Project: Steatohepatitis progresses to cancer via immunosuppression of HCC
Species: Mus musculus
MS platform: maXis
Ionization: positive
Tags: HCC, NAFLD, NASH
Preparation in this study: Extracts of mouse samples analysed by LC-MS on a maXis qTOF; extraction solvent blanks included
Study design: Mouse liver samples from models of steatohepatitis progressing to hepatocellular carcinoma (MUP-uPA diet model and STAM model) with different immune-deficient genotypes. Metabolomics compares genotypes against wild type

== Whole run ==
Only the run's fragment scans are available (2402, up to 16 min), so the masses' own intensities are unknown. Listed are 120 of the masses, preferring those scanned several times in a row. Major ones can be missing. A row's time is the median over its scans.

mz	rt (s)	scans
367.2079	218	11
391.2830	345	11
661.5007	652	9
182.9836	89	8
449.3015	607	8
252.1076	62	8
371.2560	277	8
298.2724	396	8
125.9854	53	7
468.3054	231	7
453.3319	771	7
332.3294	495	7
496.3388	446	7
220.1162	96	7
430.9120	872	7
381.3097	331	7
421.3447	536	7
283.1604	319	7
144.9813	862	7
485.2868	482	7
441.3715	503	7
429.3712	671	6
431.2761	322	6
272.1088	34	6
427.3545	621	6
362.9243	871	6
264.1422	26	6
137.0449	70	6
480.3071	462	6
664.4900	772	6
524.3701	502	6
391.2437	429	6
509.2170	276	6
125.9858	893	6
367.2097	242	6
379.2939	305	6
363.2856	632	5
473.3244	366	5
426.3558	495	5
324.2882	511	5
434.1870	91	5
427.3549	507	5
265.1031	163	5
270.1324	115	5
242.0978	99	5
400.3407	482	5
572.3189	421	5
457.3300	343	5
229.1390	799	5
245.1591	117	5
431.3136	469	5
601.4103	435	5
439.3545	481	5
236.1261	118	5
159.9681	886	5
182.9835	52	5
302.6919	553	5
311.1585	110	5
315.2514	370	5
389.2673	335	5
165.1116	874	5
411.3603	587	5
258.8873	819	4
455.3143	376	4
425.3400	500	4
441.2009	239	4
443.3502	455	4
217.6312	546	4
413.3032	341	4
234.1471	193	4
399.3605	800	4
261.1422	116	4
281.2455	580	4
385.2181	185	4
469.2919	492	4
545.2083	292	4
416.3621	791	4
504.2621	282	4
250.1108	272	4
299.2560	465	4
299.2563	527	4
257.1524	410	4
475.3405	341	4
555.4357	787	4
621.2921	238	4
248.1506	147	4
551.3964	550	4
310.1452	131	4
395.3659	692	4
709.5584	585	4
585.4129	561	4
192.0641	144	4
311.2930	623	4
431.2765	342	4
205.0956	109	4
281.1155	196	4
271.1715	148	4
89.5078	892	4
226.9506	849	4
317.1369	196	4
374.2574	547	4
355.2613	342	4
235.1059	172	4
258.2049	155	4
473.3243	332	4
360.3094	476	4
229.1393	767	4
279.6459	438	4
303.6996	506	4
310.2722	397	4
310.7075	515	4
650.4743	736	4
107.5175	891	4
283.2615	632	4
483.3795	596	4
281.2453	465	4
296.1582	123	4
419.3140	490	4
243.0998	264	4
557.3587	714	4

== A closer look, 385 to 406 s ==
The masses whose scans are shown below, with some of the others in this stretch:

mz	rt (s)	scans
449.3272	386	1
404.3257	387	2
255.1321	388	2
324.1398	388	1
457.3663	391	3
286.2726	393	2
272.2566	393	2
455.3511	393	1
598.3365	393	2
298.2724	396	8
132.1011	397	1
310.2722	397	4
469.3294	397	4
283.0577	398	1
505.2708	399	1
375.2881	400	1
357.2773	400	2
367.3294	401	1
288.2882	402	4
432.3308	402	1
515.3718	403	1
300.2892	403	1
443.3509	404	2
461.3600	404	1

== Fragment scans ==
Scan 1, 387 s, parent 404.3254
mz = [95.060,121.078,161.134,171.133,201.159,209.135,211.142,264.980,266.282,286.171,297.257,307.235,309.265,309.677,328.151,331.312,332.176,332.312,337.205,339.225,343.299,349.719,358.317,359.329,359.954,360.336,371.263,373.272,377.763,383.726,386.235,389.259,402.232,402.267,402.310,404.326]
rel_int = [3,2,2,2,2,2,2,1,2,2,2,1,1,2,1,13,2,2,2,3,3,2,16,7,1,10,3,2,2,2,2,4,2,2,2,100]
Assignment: Best ion formula, uncertain: C24H42N3O2+. A better scan would help confirm this.

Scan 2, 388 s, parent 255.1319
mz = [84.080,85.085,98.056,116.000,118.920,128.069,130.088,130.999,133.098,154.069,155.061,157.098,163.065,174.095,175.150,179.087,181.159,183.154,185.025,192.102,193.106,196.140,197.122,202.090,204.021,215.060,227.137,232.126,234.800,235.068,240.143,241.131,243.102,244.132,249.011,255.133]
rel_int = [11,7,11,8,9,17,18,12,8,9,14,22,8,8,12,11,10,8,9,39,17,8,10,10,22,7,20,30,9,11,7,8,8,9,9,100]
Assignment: Best ion formula, uncertain: C12H19N2O4+. A better scan would help confirm this.

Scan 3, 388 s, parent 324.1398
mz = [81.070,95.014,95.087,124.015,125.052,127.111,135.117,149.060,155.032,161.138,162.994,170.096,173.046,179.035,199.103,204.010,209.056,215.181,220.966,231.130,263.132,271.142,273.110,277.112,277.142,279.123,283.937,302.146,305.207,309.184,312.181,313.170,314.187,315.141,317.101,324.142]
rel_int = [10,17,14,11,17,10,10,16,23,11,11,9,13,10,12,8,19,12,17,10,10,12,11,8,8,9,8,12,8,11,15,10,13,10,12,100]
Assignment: Best ion formula, uncertain: C14H23NNaO6+. The call may need more than this one scan.

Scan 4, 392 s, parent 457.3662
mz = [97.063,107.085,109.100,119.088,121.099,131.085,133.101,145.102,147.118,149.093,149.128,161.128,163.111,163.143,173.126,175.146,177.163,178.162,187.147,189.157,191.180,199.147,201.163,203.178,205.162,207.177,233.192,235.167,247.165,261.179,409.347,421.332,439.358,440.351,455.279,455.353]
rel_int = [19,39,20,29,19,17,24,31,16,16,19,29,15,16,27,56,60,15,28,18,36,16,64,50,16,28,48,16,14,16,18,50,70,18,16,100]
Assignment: Likely formula C30H48O3 ([M+H]+, ion C30H49O3+).
Peaks:
107.085 C8H11+
109.100 C8H13+
131.085 C10H11+
133.101 C10H13+
145.102 C11H13+
147.118 C11H15+
163.111 C11H15O+
175.146 C13H19+
177.163 C13H21+
187.147 C14H19+
191.180 C14H23+
199.147 C15H19+
201.163 C15H21+
203.178 C15H23+
233.192 C16H25O+
235.167 C15H23O2+
409.347 C29H45O+ (CH4O2 lost)
439.358 C30H47O2+ (H2O lost)
Structure candidates for C30H48O3 [M+H]+, most likely first:
0.05 Soyasapogenol E, CC1(C)CC(=O)C2(C)CCC3(C)C(=CCC4C5(C)CCC(O)C(C)(CO)C5CCC43C)C2C1
0.04 CC12COC(C1)C1(C)CCC3(C)C(=CCC4C5(C)CCC(O)C(C)(CO)C5CCC43C)C1C2
0.03 CC1CCC2(C=O)CCC3(C)C(=CCC4C5(C)CC(O)C(O)C(C)(C)C5CCC43C)C2C1C
0.88 none of these

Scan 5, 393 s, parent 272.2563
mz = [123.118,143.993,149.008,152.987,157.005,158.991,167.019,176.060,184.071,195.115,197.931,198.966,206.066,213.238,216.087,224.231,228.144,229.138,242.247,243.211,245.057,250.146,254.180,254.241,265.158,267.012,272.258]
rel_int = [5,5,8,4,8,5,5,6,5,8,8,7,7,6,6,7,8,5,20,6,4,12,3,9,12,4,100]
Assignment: Composition C16H34NO2+; not identified further. A better scan would help confirm this.

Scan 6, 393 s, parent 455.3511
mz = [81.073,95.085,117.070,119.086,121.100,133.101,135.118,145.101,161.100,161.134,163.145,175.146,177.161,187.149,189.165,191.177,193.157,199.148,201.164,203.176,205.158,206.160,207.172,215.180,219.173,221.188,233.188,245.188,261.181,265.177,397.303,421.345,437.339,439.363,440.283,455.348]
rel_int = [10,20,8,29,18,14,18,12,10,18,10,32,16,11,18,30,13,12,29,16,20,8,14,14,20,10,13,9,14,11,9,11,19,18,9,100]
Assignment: Likely Hederagenin, CC1(C)CCC2(C(=O)O)CCC3(C)C(=CCC4C5(C)CCC(O)C(C)(CO)C5CCC43C)C2C1 or a close isomer (C30H48O4, [M+H-H2O]+).
Peaks:
95.085 C7H11+
117.070 C9H9+
119.086 C9H11+
121.100 C9H13+
133.101 C10H13+
135.118 C10H15+
145.101 C11H13+
161.134 C12H17+
175.146 C13H19+
187.149 C14H19+
189.165 C14H21+
191.177 C14H23+
193.157 C13H21O+
199.148 C15H19+
201.164 C15H21+
205.158 C14H21O+
207.172 C14H23O+
215.180 C16H23+
219.173 C15H23O+
221.188 C15H25O+
233.188 C16H25O+
245.188 C17H25O+
265.177 C16H25O3+
437.339 C30H45O2+ (H2O lost)
455.348 C30H47O3+ precursor
Structure candidates for C30H48O4 [M+H-H2O]+, most likely first:
0.46 Hederagenin, CC1(C)CCC2(C(=O)O)CCC3(C)C(=CCC4C5(C)CCC(O)C(C)(CO)C5CCC43C)C2C1
0.16 Maslinic acid, CC1(C)CCC2(C(=O)O)CCC3(C)C(=CCC4C5(C)CC(O)C(O)C(C)(C)C5CCC43C)C2C1
0.09 Corosolic acid, CC1CCC2(C(=O)O)CCC3(C)C(=CCC4C5(C)CC(O)C(O)C(C)(C)C5CCC43C)C2C1C
0.29 none of these

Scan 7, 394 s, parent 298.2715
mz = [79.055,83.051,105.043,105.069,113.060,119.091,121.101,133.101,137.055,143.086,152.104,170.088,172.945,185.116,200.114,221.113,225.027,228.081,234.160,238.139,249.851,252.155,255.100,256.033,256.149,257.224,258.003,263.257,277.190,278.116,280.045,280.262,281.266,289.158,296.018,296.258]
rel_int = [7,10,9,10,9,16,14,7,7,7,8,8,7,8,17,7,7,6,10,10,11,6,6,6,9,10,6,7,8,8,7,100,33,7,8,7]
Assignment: Likely formula C18H35NO2 ([M+H]+, ion C18H36NO2+). A better scan would help confirm this.
Peaks:
79.055 C6H7+
105.069 C8H9+
113.060 C6H9O2+
121.101 C9H13+
133.101 C10H13+
280.262 C18H34NO+ (H2O lost)

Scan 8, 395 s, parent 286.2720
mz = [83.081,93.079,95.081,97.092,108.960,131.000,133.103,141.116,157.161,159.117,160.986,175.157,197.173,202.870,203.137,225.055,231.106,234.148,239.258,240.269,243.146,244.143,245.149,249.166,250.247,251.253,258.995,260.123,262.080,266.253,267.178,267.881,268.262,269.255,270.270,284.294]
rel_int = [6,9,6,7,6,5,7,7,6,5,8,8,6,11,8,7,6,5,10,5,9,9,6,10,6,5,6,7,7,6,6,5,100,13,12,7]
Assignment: Best ion formula, uncertain: C17H36NO2+.
Peaks:
240.269 C16H34N+ (CH2O2 lost)
268.262 C17H34NO+ (H2O lost)

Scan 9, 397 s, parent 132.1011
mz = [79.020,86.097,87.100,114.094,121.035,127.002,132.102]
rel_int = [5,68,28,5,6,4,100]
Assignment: Likely formula C6H13NO2 ([M+H]+, ion C6H14NO2+). Likely class: Carboxylic acids and derivatives. A better scan would help confirm this.
Peaks:
86.097 C5H12N+ (CH2O2 lost)
132.102 C6H14NO2+ precursor
Structure candidates for C6H13NO2 [M+H]+, most likely first:
0.27 Leucine, CC(C)CC(N)C(=O)O
0.04 Isoleucine, CCC(C)C(N)C(=O)O
0.69 none of these

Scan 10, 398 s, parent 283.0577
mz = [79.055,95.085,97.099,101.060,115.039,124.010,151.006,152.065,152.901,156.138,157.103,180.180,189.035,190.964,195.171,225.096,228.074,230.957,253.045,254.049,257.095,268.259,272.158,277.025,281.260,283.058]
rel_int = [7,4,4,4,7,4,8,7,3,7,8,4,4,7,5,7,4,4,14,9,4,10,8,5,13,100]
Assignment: Best ion formula, uncertain: C16H11O5+. A better scan would help confirm this.

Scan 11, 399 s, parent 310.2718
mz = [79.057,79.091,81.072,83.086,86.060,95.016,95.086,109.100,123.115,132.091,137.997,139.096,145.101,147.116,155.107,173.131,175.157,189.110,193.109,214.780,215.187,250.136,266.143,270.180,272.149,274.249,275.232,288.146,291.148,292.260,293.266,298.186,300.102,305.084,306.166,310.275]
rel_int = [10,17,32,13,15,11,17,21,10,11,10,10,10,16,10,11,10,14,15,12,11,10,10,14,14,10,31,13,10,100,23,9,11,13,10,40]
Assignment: Composition C19H36NO2+; not identified further. A better scan would help confirm this.

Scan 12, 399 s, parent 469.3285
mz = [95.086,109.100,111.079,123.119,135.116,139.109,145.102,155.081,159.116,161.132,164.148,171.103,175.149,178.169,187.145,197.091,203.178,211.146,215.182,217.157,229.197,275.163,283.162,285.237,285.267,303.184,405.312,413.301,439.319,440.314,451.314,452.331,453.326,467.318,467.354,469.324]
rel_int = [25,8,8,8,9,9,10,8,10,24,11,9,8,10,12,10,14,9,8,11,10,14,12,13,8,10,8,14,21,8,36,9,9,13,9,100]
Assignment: Losses from the precursor: H2O to 451.314, CH2O to 439.319, CH2O2 + H2O to 405.312. Small ions: 95.086 C7H11+. No formula scored well. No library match.

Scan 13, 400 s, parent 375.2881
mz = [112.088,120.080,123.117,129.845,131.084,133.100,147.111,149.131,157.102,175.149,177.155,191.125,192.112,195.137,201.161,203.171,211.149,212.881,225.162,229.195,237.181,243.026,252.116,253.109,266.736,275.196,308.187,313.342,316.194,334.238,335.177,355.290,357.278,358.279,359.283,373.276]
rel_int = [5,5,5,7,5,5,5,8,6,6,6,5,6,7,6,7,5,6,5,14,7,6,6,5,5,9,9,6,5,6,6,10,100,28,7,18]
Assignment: Best ion formula, uncertain: C24H39O3+.
Peaks:
123.117 C9H15+
131.084 C10H11+
133.100 C10H13+
149.131 C11H17+
157.102 C12H13+
175.149 C13H19+
195.137 C12H19O2+
201.161 C15H21+
229.195 C17H25+
357.278 C24H37O2+ (H2O lost)

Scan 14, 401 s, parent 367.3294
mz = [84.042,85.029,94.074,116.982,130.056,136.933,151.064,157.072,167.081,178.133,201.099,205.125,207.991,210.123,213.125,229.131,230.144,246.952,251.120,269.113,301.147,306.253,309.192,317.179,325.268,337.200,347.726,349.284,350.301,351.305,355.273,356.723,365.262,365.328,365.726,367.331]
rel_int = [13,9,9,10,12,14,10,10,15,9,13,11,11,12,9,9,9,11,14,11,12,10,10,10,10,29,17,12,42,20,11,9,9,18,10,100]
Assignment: Best ion formula, uncertain: C22H43N2O2+. A better scan would help confirm this. Some main peaks are unassigned, so the spectrum may be mixed.

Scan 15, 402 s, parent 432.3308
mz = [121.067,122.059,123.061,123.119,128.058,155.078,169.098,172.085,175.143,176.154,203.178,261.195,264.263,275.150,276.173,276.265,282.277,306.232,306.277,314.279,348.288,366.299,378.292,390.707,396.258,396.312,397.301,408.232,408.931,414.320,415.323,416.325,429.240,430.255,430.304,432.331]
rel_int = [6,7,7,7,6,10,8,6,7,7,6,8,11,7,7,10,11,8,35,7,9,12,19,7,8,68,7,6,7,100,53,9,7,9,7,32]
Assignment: Losses from the precursor: H2O to 414.320, 2 H2O to 396.312. No formula scored well. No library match.

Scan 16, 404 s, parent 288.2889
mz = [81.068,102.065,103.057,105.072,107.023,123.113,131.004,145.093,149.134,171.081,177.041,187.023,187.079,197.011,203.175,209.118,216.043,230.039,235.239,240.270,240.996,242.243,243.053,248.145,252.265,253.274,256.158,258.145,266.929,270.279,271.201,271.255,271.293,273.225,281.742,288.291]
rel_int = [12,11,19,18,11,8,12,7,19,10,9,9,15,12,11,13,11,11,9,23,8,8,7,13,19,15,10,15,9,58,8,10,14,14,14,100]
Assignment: Best ion formula, uncertain: C17H38NO2+. Some main peaks are unassigned, so the spectrum may be mixed.

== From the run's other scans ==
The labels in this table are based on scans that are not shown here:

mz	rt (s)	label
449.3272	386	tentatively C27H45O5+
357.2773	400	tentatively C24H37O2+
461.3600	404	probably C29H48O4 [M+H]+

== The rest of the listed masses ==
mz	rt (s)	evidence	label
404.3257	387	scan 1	tentatively C24H42N3O2+
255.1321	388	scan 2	tentatively C12H19N2O4+
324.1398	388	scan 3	tentatively C14H23NNaO6+
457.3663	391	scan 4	probably C30H48O3 [M+H]+
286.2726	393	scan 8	tentatively C17H36NO2+
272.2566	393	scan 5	probably C16H34NO2+
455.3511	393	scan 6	likely Hederagenin or an isomer, C30H48O4 [M+H-H2O]+
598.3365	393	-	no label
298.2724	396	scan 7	probably C18H35NO2 [M+H]+
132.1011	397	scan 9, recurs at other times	probably C6H13NO2 [M+H]+ (perhaps background, or a peak's tail)
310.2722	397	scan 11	probably C19H36NO2+
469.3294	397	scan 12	no label
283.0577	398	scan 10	tentatively C16H11O5+
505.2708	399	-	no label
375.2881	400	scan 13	tentatively C24H39O3+
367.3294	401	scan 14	tentatively C22H43N2O2+ (the spectrum may be mixed)
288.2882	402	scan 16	tentatively C17H38NO2+ (the spectrum may be mixed)
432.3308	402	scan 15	no label
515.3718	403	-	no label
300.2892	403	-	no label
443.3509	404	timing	probably [M+H-H2O]+ of the molecule that gives 461.3600 (C29H48O4)

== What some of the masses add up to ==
- At 404 s, 2 masses probably come from one molecule, C29H48O4: 461.3600 [M+H]+ and 443.3509 [M+H-H2O]+.